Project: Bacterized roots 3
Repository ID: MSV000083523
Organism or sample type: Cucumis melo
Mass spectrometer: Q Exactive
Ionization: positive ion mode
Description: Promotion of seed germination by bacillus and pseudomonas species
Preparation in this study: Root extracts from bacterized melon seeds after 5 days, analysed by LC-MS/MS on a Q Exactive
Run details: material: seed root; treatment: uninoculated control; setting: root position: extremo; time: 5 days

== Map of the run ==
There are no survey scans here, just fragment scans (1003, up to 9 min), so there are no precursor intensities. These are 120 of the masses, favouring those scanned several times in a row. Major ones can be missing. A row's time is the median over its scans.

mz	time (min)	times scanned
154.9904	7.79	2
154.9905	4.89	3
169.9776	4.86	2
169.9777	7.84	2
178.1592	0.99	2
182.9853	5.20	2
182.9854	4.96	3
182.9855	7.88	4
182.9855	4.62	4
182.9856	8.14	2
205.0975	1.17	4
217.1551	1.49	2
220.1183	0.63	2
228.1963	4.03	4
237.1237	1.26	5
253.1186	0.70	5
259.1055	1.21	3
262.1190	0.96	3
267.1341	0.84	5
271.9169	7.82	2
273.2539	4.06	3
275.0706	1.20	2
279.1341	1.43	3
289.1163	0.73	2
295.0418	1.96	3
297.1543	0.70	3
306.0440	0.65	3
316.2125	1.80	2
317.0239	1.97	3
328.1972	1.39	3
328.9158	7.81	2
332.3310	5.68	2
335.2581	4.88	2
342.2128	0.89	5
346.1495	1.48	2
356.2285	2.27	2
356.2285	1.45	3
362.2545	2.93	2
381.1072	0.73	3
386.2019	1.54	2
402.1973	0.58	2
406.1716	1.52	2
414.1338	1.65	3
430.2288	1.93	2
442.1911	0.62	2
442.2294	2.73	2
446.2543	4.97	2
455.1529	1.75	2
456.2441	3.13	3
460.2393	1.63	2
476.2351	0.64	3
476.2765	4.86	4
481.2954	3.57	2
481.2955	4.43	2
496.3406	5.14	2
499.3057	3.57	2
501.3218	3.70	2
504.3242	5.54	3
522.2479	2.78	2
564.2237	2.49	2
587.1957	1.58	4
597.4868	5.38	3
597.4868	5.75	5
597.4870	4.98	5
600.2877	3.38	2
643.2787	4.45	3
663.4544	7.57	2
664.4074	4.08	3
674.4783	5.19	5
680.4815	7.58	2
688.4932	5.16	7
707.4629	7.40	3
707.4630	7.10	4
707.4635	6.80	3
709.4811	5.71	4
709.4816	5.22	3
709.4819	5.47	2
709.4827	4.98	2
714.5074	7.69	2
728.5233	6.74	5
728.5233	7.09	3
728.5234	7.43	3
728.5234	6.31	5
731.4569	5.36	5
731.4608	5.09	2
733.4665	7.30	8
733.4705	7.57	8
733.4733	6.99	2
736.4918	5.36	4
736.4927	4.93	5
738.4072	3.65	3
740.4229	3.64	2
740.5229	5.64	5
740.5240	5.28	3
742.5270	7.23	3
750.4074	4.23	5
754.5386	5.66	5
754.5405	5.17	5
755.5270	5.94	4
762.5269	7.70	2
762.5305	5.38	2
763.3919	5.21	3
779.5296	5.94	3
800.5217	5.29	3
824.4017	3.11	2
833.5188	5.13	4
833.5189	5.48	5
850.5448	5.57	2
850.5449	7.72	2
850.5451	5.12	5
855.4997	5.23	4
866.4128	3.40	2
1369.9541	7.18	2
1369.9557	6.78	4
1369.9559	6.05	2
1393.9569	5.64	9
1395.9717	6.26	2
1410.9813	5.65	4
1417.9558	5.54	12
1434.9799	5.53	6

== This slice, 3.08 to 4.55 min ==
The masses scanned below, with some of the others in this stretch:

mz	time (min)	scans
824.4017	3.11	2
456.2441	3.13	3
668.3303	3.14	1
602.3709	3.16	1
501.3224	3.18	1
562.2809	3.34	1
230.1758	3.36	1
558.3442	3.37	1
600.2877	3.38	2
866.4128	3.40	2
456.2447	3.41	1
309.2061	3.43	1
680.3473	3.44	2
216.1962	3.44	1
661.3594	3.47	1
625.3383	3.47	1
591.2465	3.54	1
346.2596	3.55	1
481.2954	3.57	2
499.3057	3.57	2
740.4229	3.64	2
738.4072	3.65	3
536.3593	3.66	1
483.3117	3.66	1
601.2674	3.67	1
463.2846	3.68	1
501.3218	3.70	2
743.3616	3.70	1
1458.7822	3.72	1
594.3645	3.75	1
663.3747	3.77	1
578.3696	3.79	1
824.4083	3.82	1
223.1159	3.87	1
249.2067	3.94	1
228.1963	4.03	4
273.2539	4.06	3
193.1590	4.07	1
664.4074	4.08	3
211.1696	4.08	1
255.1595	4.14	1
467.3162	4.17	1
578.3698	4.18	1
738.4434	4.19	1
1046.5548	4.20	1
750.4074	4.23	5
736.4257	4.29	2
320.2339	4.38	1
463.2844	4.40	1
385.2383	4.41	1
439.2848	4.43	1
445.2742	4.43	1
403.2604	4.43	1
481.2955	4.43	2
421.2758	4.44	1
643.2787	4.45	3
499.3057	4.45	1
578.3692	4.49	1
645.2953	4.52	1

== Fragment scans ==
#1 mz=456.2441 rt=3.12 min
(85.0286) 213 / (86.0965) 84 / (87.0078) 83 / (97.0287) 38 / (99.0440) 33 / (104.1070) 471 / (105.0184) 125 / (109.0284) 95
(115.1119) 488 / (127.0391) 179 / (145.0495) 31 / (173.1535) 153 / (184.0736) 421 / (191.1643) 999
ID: Ranked ion formulas (unconfirmed): C19H38NO11+ 0.88. If C19H38NO11+: peaks explained: 191.1643 C10H23O3+, 115.1119 C7H15O+. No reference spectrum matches.

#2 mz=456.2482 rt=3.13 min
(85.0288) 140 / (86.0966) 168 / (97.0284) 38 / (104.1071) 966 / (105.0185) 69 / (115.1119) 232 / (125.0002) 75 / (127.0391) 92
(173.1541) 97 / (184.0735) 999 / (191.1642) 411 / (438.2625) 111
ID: Fragments with one fitting formula: 173.1541 C10H21O2+, 115.1119 C7H15O+, 104.1071 C5H14NO+, 86.0966 C5H12N+, 85.0288 C4H5O2+. Often a marker: 104.1071 (choline); isomers are possible. No formula scored well. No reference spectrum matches.

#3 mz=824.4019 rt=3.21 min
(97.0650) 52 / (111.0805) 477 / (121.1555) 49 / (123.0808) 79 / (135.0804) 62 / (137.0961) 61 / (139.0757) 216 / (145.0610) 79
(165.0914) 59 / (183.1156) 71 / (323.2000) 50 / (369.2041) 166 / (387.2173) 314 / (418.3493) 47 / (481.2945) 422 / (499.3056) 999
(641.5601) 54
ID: Tentative composition C40H62N3O13S+. Confidence 0.52.

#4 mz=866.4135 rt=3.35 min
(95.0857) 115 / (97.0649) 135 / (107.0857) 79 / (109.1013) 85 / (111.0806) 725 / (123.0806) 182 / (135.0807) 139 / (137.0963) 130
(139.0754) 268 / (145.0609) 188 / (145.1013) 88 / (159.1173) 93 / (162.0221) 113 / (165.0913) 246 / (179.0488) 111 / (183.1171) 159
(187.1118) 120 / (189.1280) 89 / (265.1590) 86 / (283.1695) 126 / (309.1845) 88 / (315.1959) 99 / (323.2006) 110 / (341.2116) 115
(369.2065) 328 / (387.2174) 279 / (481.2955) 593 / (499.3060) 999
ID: Tentative composition C42H64N3O14S+. Confidence 0.61.
Chance of each structure for C42H63N3O14S [M+H]+:
0.15 CC(=O)OC(C)(C)C(CC(=O)C(C)(O)C1C(O)CC2(C)C3CC=C4C(CC(O)C(=O)C4(C)C)C3(C)C(=O)CC12C)SCC(NC(=O)CCC(N)C(=O)O)C(=O)NCC(=O)O (in silico)
0.85 not listed

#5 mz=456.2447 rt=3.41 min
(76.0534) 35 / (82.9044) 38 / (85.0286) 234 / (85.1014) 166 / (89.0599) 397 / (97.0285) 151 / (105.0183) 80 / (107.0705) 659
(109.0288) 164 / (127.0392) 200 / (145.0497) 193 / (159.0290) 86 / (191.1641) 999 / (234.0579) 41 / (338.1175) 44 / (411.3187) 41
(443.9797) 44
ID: Assigned ions: 191.1641 C10H23O3+, 145.0497 C6H9O4+, 127.0392 C6H7O3+, 107.0705 C4H11O3+, 89.0599 C4H9O2+, 85.0286 C4H5O2+. Tentative composition C19H38NO11+. Confidence 0.74.
Chance of each structure for C19H34O11 [M+NH4]+:
0.29 OCC1OC(OC2C(CO)OC(OCC3CCCCC3)C(O)C2O)C(O)C(O)C1O
0.71 not listed

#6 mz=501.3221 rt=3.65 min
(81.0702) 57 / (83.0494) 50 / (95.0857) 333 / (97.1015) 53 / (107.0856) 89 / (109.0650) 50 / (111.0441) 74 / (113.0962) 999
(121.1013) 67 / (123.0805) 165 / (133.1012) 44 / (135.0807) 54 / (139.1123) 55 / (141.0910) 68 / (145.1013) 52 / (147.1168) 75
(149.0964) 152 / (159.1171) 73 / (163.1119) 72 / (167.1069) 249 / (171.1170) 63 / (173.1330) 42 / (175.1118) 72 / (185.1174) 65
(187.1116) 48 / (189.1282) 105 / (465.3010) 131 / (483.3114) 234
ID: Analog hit: Cucurbitacin IIb | CC(C)(O)CCC(=O)C(C)(O)C1C(O)CC2(C)C3CC=C4C(CC(O)C(O)C4(C)C)C3(C)C(=O)CC12C | [M+H-H2O]+ | delta -2.0157 | -H2. That gives C30H45O6+. The scaffold is a hypothesis.

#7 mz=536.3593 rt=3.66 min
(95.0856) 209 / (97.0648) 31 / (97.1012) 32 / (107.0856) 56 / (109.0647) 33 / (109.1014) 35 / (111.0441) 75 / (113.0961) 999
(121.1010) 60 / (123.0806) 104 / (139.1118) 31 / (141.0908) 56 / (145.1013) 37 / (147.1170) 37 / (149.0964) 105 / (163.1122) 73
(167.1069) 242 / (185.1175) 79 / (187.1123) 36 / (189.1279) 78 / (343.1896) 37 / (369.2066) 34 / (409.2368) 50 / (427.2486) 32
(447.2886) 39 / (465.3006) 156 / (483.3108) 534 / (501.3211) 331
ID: Precursor loses H2O + NH3 to 501.3211. Tentatively Cucurbitacin R, CC(C)(O)CCC(=O)C(C)(O)C1C(O)CC2(C)C3CC=C4C(CC(O)C(=O)C4(C)C)C3(C)C(=O)CC12C (C30H46O7, [M+NH4]+). Confidence 0.55. Likely class: Steroids and steroid derivatives.
Chance of each structure for C30H46O7 [M+NH4]+:
0.55 Cucurbitacin R, CC(C)(O)CCC(=O)C(C)(O)C1C(O)CC2(C)C3CC=C4C(CC(O)C(=O)C4(C)C)C3(C)C(=O)CC12C
0.45 not listed

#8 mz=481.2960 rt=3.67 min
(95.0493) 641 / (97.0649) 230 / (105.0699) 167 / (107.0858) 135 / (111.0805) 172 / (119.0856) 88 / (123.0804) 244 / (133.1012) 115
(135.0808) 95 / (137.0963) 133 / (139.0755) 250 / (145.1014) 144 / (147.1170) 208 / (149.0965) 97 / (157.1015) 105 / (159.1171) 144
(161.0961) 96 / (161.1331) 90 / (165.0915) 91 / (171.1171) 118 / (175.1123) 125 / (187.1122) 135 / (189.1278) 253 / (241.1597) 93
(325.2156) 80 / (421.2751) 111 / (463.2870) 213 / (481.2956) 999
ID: Composition C30H41O5+; not identified further. Confidence 1.00. Likely class: Steroids and steroid derivatives. May be an in-source fragment.

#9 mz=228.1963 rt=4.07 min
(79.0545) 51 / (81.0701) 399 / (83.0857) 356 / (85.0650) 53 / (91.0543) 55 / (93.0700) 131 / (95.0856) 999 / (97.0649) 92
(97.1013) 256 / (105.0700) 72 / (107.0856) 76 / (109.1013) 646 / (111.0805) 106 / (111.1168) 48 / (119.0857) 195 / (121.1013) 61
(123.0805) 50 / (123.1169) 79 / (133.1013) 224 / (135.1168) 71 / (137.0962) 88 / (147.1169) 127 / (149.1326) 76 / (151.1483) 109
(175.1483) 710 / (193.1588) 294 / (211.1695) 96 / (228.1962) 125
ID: Composition C13H26NO2+; not identified further. Confidence 1.00. Likely class: Fatty Acyls.

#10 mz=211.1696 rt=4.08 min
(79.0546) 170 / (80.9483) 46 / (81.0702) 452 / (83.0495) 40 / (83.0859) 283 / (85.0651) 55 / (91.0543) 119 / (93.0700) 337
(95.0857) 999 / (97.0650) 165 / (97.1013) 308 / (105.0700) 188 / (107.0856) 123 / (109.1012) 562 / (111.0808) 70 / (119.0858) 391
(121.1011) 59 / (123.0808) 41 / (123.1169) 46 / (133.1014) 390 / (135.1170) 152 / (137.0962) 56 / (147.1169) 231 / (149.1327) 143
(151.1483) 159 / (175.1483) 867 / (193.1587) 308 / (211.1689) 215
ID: Assigned product ions: 175.1483 C13H19+, 109.1012 C8H13+, 95.0857 C7H11+. Composition C13H23O2+; not identified further. Confidence 1.00.

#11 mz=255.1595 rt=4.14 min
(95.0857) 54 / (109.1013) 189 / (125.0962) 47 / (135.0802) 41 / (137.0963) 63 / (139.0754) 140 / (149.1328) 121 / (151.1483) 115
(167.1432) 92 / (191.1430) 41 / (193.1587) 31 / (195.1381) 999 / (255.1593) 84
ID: Composition C14H23O4+; not identified further. Confidence 0.99.

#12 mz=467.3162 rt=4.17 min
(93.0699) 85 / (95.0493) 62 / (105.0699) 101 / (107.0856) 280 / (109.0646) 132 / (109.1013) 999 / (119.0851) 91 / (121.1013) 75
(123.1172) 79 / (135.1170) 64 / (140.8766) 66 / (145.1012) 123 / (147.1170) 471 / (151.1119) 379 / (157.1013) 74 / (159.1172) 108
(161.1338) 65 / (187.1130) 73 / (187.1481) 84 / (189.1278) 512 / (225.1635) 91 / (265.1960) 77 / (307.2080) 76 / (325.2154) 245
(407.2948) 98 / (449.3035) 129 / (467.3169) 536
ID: Composition C30H43O4+; not identified further. Confidence 0.98.

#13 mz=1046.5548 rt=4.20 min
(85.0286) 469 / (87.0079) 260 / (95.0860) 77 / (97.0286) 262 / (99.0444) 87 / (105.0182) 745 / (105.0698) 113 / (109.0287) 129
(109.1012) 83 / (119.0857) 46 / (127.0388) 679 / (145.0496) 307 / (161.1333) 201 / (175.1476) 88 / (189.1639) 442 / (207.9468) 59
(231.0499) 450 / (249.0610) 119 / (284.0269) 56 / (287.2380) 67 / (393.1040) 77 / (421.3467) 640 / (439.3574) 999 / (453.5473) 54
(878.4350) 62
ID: Likely formula C51H80O21 ([M+NH4]+, ion C51H84NO21+). Confidence 0.98.

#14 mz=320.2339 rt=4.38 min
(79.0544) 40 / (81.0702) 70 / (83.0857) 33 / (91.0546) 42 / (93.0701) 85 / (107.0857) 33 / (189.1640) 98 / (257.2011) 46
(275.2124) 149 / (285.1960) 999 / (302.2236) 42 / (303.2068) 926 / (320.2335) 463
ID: Composition C18H30N3O2+; not identified further. Confidence 0.99.

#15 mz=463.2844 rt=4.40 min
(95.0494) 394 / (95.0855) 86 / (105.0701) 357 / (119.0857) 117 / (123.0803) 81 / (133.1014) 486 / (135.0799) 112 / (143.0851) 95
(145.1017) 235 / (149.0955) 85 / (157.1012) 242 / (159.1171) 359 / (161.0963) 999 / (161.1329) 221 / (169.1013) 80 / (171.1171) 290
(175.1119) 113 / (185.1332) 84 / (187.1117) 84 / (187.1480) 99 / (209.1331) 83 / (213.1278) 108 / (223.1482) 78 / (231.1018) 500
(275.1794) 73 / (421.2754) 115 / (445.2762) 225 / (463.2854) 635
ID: Composition C30H39O4+; not identified further. Confidence 0.90.

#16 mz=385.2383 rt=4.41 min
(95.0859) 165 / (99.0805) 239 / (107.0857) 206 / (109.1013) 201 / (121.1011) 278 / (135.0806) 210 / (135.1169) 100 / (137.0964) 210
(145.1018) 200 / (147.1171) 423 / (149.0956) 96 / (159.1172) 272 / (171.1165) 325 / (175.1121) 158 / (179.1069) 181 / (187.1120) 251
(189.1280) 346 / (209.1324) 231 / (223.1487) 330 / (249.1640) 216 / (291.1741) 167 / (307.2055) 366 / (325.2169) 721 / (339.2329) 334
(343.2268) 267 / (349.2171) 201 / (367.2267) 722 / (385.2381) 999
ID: Assigned ions: 367.2267 C24H31O3+, 325.2169 C22H29O2+. Tentative composition C24H33O4+. Confidence 0.79.

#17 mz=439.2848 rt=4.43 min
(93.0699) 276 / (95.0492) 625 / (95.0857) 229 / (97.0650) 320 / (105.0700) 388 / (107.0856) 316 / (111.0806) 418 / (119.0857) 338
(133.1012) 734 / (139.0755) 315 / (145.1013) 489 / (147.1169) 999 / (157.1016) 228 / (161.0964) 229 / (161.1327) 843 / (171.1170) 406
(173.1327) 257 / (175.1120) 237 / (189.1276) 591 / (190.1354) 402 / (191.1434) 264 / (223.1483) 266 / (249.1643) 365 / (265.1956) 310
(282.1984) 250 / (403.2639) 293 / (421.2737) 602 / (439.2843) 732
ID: Composition C28H39O4+; not identified further. Confidence 0.98. Likely class: Steroids and steroid derivatives.

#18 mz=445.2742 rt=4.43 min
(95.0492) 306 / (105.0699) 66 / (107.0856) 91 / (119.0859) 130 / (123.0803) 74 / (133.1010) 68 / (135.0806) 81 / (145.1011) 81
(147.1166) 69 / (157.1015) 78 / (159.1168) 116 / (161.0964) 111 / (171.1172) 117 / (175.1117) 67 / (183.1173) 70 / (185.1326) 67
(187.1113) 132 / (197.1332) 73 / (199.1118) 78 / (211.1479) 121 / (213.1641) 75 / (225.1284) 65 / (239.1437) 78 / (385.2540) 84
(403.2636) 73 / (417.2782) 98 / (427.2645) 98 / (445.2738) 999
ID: Tentative composition C30H37O3+. This ion alone may not settle the call. Confidence 0.87.

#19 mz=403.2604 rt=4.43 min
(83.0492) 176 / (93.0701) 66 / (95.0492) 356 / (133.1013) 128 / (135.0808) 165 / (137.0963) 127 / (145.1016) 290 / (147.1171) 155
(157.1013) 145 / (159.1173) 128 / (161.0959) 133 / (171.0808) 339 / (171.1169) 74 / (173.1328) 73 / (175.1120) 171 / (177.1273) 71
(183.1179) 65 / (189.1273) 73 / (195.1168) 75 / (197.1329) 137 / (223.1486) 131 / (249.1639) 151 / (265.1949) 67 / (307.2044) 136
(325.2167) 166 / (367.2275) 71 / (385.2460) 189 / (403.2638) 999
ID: Fragments with one fitting formula: 147.1171 C11H15+, 145.1016 C11H13+, 135.0808 C9H11O+, 95.0492 C6H7O+, 83.0492 C5H7O+. No formula scored well. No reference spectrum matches.

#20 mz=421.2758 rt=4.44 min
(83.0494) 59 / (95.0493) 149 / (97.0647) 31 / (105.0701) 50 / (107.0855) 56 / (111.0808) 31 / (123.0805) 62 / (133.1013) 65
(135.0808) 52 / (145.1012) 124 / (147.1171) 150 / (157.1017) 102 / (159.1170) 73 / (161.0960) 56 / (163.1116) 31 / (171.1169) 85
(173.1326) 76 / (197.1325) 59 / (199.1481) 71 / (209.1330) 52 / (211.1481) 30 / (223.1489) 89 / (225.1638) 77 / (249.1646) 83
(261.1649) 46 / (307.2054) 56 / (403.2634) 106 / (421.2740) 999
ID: Assigned product ions: 147.1171 C11H15+, 95.0493 C6H7O+. Composition C28H37O3+; not identified further. Confidence 0.99.

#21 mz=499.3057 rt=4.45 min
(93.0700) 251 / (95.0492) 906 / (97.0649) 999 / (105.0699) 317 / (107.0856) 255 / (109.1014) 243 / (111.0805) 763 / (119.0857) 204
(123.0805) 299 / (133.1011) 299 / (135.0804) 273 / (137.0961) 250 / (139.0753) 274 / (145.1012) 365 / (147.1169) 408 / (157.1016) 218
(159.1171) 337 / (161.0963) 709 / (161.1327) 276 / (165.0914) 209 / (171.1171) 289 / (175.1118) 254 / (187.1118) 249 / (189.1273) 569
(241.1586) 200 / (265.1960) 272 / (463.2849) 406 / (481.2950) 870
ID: Composition C30H43O6+; not identified further. Confidence 1.00. Likely class: Steroids and steroid derivatives.

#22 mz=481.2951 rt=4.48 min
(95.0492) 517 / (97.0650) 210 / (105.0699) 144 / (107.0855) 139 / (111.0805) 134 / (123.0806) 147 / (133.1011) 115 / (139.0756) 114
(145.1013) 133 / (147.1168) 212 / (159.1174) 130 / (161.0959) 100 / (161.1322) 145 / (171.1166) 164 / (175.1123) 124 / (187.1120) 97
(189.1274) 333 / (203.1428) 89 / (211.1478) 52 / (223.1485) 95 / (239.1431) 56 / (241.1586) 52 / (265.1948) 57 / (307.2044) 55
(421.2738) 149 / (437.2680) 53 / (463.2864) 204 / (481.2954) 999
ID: Composition C30H41O5+; not identified further. Confidence 1.00. Likely class: Steroids and steroid derivatives. May be an in-source fragment.

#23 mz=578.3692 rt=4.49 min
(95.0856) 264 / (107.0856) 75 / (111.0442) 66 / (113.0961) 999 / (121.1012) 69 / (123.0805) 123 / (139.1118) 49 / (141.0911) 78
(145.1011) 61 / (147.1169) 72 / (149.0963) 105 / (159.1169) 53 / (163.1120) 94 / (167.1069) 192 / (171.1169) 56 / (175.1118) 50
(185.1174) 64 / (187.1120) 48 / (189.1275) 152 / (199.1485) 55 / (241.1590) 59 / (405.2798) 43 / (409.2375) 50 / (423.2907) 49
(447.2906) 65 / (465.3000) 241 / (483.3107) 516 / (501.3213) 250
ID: C32H48O8, [M+NH4]+: Dihydrocucurbitacin b or an isomer (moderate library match). CC(=O)OC(C)(C)CCC(=O)C(C)(O)C1C(O)CC2(C)C3CC=C4C(CC(O)C(=O)C4(C)C)C3(C)C(=O)CC12C. Compound class: Steroids and steroid derivatives.

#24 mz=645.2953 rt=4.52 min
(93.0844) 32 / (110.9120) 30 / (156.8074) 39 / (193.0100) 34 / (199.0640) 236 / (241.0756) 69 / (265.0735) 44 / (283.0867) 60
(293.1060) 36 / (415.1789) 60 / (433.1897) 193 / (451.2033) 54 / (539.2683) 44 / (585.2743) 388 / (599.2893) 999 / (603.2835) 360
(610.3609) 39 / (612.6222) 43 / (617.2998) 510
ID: Precursor loses CO to 617.2998, C2H2O to 603.2835, CH2O2 to 599.2893, C2H4O2 to 585.2743. No formula scored well. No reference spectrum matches.

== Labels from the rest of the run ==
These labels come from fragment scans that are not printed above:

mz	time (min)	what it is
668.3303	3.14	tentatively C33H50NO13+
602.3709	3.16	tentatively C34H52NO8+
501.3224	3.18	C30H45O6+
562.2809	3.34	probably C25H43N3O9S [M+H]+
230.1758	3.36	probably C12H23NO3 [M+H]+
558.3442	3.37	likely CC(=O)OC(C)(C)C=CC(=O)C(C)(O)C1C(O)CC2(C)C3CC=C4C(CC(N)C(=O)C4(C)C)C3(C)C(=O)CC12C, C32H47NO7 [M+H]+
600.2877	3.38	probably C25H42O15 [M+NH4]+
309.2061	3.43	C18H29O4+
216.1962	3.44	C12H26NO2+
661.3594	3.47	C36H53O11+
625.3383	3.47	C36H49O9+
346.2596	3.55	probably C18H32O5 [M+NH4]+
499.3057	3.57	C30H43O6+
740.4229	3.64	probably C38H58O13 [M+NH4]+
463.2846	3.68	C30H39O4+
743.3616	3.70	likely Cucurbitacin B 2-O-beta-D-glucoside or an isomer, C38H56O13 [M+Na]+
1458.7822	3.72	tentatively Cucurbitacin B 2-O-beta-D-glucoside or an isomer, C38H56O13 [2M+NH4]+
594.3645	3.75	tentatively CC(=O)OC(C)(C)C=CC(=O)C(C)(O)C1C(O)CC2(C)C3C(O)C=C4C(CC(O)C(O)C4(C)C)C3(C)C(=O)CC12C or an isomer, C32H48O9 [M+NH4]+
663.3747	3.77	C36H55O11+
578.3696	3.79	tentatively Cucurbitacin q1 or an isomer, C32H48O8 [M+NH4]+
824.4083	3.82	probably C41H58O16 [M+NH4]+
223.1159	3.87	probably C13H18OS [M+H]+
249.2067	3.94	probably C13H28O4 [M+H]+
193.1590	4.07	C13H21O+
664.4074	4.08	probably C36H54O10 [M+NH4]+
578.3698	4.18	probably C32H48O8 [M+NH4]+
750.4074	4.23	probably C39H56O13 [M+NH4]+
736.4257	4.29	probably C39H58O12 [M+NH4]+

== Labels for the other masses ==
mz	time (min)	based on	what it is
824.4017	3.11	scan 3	tentatively C40H62N3O13S+
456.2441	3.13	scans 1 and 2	unknown
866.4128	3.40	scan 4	tentatively C42H64N3O14S+
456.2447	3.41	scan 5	tentatively C19H38NO11+
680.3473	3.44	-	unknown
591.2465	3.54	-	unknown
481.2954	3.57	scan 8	C30H41O5+
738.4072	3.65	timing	probably [M+NH4]+ of the molecule that gives 743.3616 (likely Cucurbitacin B 2-O-beta-D-glucoside or an isomer)
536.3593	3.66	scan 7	tentatively Cucurbitacin R, C30H46O7 [M+NH4]+
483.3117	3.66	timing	probably [M+H-2H2O]+ of the molecule that gives 536.3593 (tentatively Cucurbitacin R)
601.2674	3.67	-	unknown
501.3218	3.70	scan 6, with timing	probably [M+H-H2O]+ of the molecule that gives 536.3593 (tentatively Cucurbitacin R)
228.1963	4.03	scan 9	C13H26NO2+
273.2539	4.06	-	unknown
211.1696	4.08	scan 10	C13H23O2+
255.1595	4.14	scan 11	C14H23O4+
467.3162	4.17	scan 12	C30H43O4+
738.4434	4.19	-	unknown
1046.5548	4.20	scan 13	probably C51H80O21 [M+NH4]+
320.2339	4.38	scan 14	C18H30N3O2+
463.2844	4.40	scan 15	C30H39O4+
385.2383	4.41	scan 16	tentatively C24H33O4+
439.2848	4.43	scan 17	C28H39O4+
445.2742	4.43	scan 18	tentatively C30H37O3+
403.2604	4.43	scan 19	unknown
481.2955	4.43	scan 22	C30H41O5+
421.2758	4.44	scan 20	C28H37O3+
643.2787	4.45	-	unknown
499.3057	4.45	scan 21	C30H43O6+
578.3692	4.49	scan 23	tentatively Dihydrocucurbitacin b or an isomer, C32H48O8 [M+NH4]+
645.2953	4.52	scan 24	unknown

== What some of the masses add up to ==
- At 3.66 min, 3 masses probably come from one molecule, tentatively Cucurbitacin R (C30H46O7): 536.3593 [M+NH4]+, 501.3218 [M+H-H2O]+ and 483.3117 [M+H-2H2O]+.
- At 3.70 min, 2 masses probably come from one molecule, likely Cucurbitacin B 2-O-beta-D-glucoside or an isomer (C38H56O13): 743.3616 [M+Na]+ and 738.4072 [M+NH4]+.